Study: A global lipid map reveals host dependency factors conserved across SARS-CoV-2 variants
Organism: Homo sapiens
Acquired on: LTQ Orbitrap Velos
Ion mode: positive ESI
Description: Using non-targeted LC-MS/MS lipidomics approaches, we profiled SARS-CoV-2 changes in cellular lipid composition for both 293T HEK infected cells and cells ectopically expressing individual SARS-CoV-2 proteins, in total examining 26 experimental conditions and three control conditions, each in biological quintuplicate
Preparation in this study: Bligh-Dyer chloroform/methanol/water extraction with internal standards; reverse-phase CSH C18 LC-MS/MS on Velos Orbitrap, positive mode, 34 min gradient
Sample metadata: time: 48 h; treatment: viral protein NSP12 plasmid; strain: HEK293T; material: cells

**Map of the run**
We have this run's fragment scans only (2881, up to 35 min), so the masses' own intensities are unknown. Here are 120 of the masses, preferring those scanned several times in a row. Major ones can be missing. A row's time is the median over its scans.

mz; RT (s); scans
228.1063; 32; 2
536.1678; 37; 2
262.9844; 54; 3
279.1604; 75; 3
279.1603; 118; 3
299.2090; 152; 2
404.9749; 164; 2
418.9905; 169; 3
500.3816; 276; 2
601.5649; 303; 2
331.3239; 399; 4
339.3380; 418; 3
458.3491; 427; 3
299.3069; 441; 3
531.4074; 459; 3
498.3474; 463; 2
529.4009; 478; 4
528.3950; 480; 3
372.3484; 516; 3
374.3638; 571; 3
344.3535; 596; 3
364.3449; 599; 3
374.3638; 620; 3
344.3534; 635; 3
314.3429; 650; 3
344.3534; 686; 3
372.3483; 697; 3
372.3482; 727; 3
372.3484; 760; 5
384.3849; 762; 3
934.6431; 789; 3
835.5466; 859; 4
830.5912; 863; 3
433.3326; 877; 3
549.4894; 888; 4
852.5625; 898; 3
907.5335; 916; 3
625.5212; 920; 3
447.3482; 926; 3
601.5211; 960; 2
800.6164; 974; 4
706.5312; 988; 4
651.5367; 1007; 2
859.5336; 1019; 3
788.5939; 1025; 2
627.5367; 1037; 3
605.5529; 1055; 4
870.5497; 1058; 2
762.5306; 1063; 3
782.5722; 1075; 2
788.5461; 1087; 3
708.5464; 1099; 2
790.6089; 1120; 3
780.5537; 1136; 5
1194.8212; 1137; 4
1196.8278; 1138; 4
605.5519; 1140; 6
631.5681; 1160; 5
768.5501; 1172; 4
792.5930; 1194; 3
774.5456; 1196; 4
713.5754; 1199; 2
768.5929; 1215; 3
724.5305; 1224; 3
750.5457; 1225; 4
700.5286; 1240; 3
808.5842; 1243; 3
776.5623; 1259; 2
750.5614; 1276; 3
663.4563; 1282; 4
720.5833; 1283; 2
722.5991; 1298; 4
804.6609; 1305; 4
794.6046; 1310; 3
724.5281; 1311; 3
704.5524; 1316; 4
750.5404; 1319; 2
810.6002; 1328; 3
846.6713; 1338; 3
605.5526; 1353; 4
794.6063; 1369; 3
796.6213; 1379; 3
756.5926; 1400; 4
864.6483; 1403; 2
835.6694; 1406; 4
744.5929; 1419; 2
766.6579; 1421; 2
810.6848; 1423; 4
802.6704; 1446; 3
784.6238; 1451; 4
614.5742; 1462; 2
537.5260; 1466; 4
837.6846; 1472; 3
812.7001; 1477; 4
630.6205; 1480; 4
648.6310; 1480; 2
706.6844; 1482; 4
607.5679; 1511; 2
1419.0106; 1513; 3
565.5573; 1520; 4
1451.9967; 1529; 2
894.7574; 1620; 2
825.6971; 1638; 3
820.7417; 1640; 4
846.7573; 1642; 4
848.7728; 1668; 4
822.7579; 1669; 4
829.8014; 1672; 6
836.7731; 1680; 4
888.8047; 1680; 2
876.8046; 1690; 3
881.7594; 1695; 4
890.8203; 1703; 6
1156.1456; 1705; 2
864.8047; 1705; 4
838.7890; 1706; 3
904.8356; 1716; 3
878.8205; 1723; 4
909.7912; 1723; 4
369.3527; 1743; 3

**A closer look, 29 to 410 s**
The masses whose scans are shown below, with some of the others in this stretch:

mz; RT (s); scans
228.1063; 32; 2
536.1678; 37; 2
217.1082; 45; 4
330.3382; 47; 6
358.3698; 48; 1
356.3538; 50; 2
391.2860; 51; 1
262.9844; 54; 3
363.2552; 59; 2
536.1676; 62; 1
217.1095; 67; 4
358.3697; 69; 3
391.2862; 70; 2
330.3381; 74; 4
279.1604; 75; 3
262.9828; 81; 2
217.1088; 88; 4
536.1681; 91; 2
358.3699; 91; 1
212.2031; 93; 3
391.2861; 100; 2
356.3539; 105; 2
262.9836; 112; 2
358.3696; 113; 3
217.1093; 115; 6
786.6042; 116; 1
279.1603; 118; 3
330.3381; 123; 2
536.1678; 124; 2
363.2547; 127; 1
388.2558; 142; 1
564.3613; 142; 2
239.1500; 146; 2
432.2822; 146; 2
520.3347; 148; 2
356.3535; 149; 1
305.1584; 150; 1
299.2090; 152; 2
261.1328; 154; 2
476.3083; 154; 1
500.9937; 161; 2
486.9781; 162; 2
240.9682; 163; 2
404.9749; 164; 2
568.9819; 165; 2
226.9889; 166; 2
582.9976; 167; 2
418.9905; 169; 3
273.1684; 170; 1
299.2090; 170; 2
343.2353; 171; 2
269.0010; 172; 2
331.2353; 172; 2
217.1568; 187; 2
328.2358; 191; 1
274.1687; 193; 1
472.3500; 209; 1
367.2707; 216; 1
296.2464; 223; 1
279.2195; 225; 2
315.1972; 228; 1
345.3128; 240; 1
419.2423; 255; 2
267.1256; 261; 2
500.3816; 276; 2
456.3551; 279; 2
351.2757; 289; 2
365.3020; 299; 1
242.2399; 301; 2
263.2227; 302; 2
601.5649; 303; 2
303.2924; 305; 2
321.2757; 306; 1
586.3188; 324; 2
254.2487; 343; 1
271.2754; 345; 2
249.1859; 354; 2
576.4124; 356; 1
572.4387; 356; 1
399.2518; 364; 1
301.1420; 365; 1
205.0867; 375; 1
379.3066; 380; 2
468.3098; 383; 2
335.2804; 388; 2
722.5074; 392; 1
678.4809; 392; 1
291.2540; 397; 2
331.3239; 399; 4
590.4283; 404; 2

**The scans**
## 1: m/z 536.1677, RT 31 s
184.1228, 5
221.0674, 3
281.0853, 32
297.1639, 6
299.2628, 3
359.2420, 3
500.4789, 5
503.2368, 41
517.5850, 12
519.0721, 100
Likely siloxane background ion. This scan alone may not settle the call. Confidence 0.93.

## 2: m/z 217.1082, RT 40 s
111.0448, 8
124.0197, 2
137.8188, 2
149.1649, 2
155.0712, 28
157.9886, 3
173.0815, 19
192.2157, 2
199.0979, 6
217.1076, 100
Precursor loses H2O to 199.0979. Ranked ion formulas (unconfirmed): C10H17O5+, score 0.84. The first would be C10H16O5 as [M+H]+. If C10H17O5+: assigned ions: 199.0979 C10H15O4+, 173.0815 C8H13O4+, 155.0712 C8H11O3+, 111.0448 C6H7O2+. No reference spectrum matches.

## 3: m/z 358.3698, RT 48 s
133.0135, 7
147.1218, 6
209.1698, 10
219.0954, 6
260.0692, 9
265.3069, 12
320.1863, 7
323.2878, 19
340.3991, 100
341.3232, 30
Ion formula probably C22H48NO2+. This scan alone may not settle the call. Some main peaks are unassigned, so the spectrum may be mixed.

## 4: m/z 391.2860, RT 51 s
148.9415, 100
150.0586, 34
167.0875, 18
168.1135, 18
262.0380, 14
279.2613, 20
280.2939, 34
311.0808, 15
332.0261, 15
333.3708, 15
Ion formula probably C24H39O4+. This scan alone may not settle the call. Some main peaks are unassigned, so the spectrum may be mixed.

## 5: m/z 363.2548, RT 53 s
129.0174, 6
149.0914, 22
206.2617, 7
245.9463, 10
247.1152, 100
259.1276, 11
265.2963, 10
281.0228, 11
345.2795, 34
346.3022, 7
Ion formula probably C22H35O4+. This scan alone may not settle the call. Some main peaks are unassigned, so the spectrum may be mixed.

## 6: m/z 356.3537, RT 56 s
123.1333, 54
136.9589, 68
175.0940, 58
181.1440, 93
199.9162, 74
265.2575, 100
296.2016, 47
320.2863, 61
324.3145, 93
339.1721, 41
Ion formula probably C22H46NO2+. Some main peaks are unassigned, so the spectrum may be mixed.

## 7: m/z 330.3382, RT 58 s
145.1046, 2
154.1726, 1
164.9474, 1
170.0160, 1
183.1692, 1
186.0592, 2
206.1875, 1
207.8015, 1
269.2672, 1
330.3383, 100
Composition C20H44NO2+; not identified further. This scan alone may not settle the call.

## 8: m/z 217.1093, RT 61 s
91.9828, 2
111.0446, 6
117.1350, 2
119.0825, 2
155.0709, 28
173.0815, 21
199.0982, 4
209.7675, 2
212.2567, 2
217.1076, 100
Precursor loses H2O to 199.0982. By mass alone: 173.0815 C8H13O4+, 155.0709 C8H11O3+, 111.0446 C6H7O2+. No formula scored well. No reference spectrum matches.

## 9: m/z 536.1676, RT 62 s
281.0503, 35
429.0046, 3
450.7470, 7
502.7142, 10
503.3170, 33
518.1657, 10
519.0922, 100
Likely siloxane background ion. This scan alone may not settle the call. Confidence 0.93.

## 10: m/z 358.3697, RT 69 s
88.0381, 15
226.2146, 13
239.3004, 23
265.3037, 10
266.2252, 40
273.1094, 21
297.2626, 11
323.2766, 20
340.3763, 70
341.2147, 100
Ion formula probably C22H48NO2+. This scan alone may not settle the call. Some main peaks are unassigned, so the spectrum may be mixed.

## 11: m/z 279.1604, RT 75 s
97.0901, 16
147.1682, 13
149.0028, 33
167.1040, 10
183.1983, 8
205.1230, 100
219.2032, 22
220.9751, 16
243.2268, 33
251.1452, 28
Ion formula probably C16H23O4+. This scan alone may not settle the call. Some main peaks are unassigned, so the spectrum may be mixed.

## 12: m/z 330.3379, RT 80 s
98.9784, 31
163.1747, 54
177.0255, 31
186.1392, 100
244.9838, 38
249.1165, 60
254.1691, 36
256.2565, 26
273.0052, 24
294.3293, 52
Ion formula probably C20H44NO2+. Some main peaks are unassigned, so the spectrum may be mixed.

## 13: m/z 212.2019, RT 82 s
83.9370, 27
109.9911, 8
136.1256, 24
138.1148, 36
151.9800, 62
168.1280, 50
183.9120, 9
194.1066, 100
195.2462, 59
Ion formula probably C13H26NO+. This scan alone may not settle the call. Some main peaks are unassigned, so the spectrum may be mixed.

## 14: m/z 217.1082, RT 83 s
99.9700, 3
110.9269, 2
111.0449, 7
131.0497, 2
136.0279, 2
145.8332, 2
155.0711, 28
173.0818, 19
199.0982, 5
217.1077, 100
Precursor loses H2O to 199.0982. Ranked ion formulas (unconfirmed): C10H17O5+, score 0.85. The first would be C10H16O5 as [M+H]+. If C10H17O5+: assigned ions: 199.0982 C10H15O4+, 173.0818 C8H13O4+, 155.0711 C8H11O3+, 131.0497 C9H7O+, 111.0449 C6H7O2+. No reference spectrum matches.

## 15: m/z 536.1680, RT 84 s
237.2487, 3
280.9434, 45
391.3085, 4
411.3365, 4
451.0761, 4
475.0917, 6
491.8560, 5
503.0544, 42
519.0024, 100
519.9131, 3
Likely siloxane background ion. This scan alone may not settle the call. Confidence 0.93.

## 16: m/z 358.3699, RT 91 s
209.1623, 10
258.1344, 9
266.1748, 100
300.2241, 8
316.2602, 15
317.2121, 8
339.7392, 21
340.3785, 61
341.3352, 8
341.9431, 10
Composition C22H48NO2+; not identified further. This scan alone may not settle the call. Some main peaks are unassigned, so the spectrum may be mixed.

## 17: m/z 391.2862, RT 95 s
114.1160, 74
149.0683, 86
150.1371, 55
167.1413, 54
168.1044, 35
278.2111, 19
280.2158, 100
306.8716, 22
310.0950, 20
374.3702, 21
Ion formula probably C24H39O4+. This scan alone may not settle the call. Some main peaks are unassigned, so the spectrum may be mixed.

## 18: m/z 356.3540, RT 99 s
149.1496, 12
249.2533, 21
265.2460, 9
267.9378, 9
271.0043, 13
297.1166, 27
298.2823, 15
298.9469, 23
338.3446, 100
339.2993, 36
Ion formula probably C22H46NO2+. Some main peaks are unassigned, so the spectrum may be mixed.

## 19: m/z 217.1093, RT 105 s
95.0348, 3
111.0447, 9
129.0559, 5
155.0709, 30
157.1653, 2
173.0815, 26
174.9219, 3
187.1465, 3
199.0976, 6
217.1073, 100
Precursor loses H2O to 199.0976. By mass alone: 173.0815 C8H13O4+, 155.0709 C8H11O3+, 111.0447 C6H7O2+. No formula scored well. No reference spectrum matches.

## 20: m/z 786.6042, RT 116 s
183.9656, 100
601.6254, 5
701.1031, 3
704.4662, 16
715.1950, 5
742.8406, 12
Ion formula probably C44H85NO8P+. Confidence 0.51.
Peak assignments: 183.9656 = C2H3NO7P+

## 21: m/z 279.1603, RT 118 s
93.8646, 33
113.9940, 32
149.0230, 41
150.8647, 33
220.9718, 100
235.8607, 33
Ion formula probably C16H23O4+. This scan alone may not settle the call.

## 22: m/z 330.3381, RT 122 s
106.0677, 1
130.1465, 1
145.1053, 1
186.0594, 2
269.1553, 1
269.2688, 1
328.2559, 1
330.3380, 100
Ion formula probably C20H44NO2+.

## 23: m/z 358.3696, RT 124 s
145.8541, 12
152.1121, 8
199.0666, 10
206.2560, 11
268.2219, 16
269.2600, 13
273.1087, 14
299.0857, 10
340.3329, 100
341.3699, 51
Ion formula probably C22H48NO2+. This scan alone may not settle the call. Some main peaks are unassigned, so the spectrum may be mixed.

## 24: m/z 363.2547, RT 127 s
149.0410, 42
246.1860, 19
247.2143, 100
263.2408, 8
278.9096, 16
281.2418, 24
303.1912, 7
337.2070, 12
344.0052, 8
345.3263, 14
Ion formula probably C22H35O4+. This scan alone may not settle the call. Some main peaks are unassigned, so the spectrum may be mixed.

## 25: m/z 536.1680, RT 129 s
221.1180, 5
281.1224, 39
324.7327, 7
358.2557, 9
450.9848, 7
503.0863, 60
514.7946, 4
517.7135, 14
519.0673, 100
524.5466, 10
Likely siloxane background ion. This scan alone may not settle the call. Confidence 0.93.

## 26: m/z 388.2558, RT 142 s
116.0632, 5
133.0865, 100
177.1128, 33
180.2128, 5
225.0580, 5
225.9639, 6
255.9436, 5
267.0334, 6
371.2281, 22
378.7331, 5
Likely Octaethylene glycol, OCCOCCOCCOCCOCCOCCOCCOCCO (C16H34O9, [M+NH4]+). This scan alone may not settle the call. Confidence 0.73.
Peak assignments: 133.0865 = C6H13O3+ from *CCOCCOCCO | 177.1128 = C8H17O4+ from *CCOCCOCCOCCO | 371.2281 = C16H35O9+ (loss of NH3)
Candidates for C16H34O9 [M+NH4]+, with the chance of each: Octaethylene glycol, OCCOCCOCCOCCOCCOCCOCCOCCO, p=0.73 | not listed, p=0.27

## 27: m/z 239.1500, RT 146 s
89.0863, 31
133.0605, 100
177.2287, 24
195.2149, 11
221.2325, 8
Composition C10H23O6+; not identified further. This scan alone may not settle the call. Some main peaks are unassigned, so the spectrum may be mixed.

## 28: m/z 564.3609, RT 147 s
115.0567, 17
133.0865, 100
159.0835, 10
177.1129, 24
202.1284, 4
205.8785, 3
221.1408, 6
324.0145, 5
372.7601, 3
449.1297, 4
Likely dodecaethylene glycol, OCCOCCOCCOCCOCCOCCOCCOCCOCCOCCOCCOCCO (C24H50O13, [M+NH4]+). This scan alone may not settle the call. Confidence 0.72.
Peak assignments: 133.0865 = C6H13O3+ from *CCOCCOCCO | 177.1129 = C8H17O4+ from *CCOCCOCCOCCO
Candidates for C24H50O13 [M+NH4]+, with the chance of each: dodecaethylene glycol, OCCOCCOCCOCCOCCOCCOCCOCCOCCOCCOCCOCCO, p=0.72 | OCCOCCOCCOCCOCCOCCCCOCCOCCOCCOCCOCCOO, p=0.03 | not listed, p=0.25

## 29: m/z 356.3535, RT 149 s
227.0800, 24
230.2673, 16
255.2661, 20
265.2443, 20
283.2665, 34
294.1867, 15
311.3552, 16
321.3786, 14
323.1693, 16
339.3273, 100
Composition C22H46NO2+; not identified further. Some main peaks are unassigned, so the spectrum may be mixed.

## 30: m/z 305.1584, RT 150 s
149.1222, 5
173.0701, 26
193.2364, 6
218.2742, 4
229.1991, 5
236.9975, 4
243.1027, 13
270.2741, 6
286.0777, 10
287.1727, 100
Ion formula probably C12H26NaO7+. This ion alone may not settle the call. Some main peaks are unassigned, so the spectrum may be mixed.

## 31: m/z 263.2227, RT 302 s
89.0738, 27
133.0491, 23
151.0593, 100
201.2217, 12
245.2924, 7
Composition C14H31O4+; not identified further. This scan alone may not settle the call. Some main peaks are unassigned, so the spectrum may be mixed.

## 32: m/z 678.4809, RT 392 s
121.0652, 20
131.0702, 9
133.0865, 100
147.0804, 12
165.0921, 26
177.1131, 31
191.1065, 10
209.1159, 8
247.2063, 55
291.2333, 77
[M+NH4]+ of C35H64O11; a weak lead is CCCCCCCCCc1ccc(OCCOCCOCCOCCOCCOCCOCCOCCOCCOCCO)cc1 or something close to it. Confidence 0.52. Likely class: Phenol ethers.
Peak assignments: 121.0652 = C8H9O+ | 131.0702 = C6H11O3+ | 133.0865 = C6H13O3+ | 147.0804 = C10H11O+ | 165.0921 = C10H13O2+ | 177.1131 = C8H17O4+ | 191.1065 = C12H15O2+ | 247.2063 = C17H27O+ | 291.2333 = C19H31O2+
Candidates for C35H64O11 [M+NH4]+, with the chance of each: CCCCCCCCCc1ccc(OCCOCCOCCOCCOCCOCCOCCOCCOCCOCCO)cc1, p=0.34 | CC(C)CC(C)CC(C)c1ccc(OCCOCCOCCOCCOCCOCCOCCOCCOCCOCCO)cc1, p=0.06 | CCC(C)CCC(CC)c1ccc(OCCOCCOCCOCCOCCOCCOCCOCCOCCOCCO)cc1, p=0.06 | CCCCCCC(C)(C)c1ccc(OCCOCCOCCOCCOCCOCCOCCOCCOCCOCCO)cc1, p=0.04 | CC(C)CCCCCCc1ccc(OCCOCCOCCOCCOCCOCCOCCOCCOCCOCCO)cc1, p=0.03 | not listed, p=0.47

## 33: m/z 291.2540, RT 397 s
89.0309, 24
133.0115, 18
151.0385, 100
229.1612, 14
Composition C16H35O4+; not identified further. This scan alone may not settle the call.

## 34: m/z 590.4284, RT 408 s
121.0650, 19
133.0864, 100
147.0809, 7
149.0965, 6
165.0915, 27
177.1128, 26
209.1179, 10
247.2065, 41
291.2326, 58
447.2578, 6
[M+NH4]+ of C31H56O9; a weak lead is CCCCCCCCCc1ccc(OCCOCCOCCOCCOCCOCCOCCOCCO)cc1 or something close to it. Confidence 0.52.
Peak assignments: 121.0650 = C8H9O+ | 147.0809 = C10H11O+ | 149.0965 = C10H13O+ | 165.0915 = C10H13O2+ | 209.1179 = C12H17O3+ | 247.2065 = C17H27O+ | 291.2326 = C19H31O2+
Candidates for C31H56O9 [M+NH4]+, with the chance of each: CCCCCCCCCc1ccc(OCCOCCOCCOCCOCCOCCOCCOCCO)cc1, p=0.32 | CCCCCCC(C)(C)c1ccc(OCCOCCOCCOCCOCCOCCOCCOCCO)cc1, p=0.06 | CCC(C)CCC(CC)c1ccc(OCCOCCOCCOCCOCCOCCOCCOCCO)cc1, p=0.04 | CCCCC(CCCC)c1ccc(OCCOCCOCCOCCOCCOCCOCCOCCO)cc1, p=0.04 | CCCCCC(C)(CC)c1ccc(OCCOCCOCCOCCOCCOCCOCCOCCO)cc1, p=0.03 | not listed, p=0.51

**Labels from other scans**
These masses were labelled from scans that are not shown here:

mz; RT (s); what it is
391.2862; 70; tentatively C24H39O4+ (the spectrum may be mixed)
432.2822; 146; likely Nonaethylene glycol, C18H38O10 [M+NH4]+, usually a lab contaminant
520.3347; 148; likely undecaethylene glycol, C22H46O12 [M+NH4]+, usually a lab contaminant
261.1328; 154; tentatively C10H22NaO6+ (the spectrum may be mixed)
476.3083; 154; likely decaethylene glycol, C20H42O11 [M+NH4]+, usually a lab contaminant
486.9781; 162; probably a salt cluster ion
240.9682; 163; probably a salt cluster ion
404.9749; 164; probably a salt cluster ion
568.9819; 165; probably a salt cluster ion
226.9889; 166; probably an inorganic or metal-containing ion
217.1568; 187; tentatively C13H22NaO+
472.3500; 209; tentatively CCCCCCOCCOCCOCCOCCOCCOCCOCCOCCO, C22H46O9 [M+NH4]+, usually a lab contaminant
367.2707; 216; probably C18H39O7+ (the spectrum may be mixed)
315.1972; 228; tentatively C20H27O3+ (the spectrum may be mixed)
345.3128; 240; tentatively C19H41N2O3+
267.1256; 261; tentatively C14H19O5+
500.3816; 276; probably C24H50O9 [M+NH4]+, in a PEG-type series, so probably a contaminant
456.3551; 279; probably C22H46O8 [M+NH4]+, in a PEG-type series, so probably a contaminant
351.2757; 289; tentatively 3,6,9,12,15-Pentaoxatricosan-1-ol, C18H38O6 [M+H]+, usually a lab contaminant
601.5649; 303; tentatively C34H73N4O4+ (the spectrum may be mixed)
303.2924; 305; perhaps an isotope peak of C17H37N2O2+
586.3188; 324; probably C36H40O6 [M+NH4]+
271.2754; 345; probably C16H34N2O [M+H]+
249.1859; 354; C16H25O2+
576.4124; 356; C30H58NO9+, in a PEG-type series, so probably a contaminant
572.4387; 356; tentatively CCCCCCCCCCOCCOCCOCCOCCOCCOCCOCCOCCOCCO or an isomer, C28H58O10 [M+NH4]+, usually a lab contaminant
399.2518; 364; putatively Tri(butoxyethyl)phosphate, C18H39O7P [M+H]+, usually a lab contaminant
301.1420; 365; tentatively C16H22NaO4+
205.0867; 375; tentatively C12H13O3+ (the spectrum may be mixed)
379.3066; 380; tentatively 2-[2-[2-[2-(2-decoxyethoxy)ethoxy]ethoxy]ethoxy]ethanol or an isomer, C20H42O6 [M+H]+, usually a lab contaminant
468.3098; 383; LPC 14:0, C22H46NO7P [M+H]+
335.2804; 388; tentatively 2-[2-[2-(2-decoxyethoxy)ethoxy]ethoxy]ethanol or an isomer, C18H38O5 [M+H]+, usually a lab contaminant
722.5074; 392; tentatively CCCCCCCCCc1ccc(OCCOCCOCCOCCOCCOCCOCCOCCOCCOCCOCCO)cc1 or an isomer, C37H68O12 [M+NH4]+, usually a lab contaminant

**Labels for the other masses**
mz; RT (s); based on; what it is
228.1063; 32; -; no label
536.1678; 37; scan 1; probably a siloxane background ion
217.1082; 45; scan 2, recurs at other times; no label (perhaps background, or a peak's tail)
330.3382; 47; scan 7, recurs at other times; probably C20H44NO2+ (perhaps background, or a peak's tail)
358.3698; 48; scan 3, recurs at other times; tentatively C22H48NO2+ (the spectrum may be mixed) (perhaps background, or a peak's tail)
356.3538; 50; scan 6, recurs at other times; tentatively C22H46NO2+ (the spectrum may be mixed) (perhaps background, or a peak's tail)
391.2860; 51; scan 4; tentatively C24H39O4+ (the spectrum may be mixed)
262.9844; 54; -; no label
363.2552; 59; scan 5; tentatively C22H35O4+ (the spectrum may be mixed)
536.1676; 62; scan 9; probably a siloxane background ion
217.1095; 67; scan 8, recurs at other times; no label (perhaps background, or a peak's tail)
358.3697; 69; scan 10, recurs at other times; tentatively C22H48NO2+ (the spectrum may be mixed) (perhaps background, or a peak's tail)
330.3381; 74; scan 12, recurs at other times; tentatively C20H44NO2+ (the spectrum may be mixed) (perhaps background, or a peak's tail)
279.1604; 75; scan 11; tentatively C16H23O4+ (the spectrum may be mixed)
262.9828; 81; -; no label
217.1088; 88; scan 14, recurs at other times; no label (perhaps background, or a peak's tail)
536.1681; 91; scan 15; probably a siloxane background ion
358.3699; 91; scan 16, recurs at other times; probably C22H48NO2+ (the spectrum may be mixed) (perhaps background, or a peak's tail)
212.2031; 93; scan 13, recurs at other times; tentatively C13H26NO+ (the spectrum may be mixed) (perhaps background, or a peak's tail)
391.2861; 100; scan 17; tentatively C24H39O4+ (the spectrum may be mixed)
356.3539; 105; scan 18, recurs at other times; tentatively C22H46NO2+ (the spectrum may be mixed) (perhaps background, or a peak's tail)
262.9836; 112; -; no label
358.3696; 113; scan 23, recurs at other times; tentatively C22H48NO2+ (the spectrum may be mixed) (perhaps background, or a peak's tail)
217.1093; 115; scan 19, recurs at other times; no label (perhaps background, or a peak's tail)
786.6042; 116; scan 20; tentatively C44H85NO8P+
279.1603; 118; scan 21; tentatively C16H23O4+
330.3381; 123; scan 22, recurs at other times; tentatively C20H44NO2+ (perhaps background, or a peak's tail)
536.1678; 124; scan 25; probably a siloxane background ion
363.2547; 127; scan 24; tentatively C22H35O4+ (the spectrum may be mixed)
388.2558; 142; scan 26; likely Octaethylene glycol, C16H34O9 [M+NH4]+, usually a lab contaminant
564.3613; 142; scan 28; likely dodecaethylene glycol, C24H50O13 [M+NH4]+, usually a lab contaminant
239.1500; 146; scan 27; probably C10H23O6+ (the spectrum may be mixed)
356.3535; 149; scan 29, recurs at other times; probably C22H46NO2+ (the spectrum may be mixed) (perhaps background, or a peak's tail)
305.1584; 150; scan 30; tentatively C12H26NaO7+ (the spectrum may be mixed)
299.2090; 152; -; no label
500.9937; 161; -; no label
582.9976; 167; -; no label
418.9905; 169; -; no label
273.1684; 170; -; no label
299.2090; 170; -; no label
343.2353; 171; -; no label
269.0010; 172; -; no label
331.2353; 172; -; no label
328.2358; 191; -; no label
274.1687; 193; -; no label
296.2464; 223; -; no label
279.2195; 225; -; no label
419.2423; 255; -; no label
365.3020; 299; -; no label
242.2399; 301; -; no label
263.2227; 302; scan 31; probably C14H31O4+ (the spectrum may be mixed)
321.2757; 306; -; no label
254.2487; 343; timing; probably [M+H-NH3]+ of the molecule that gives 271.2754 (C16H34N2O)
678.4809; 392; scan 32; tentatively CCCCCCCCCc1ccc(OCCOCCOCCOCCOCCOCCOCCOCCOCCOCCO)cc1 or an isomer, C35H64O11 [M+NH4]+, usually a lab contaminant
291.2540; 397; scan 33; probably C16H35O4+
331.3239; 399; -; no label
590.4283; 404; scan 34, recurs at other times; tentatively CCCCCCCCCc1ccc(OCCOCCOCCOCCOCCOCCOCCOCCO)cc1 or an isomer, C31H56O9 [M+NH4]+, usually a lab contaminant (perhaps background, or a peak's tail)

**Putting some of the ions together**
- At 345 s, 2 masses probably come from one molecule, C16H34N2O: 271.2754 [M+H]+ and 254.2487 [M+H-NH3]+.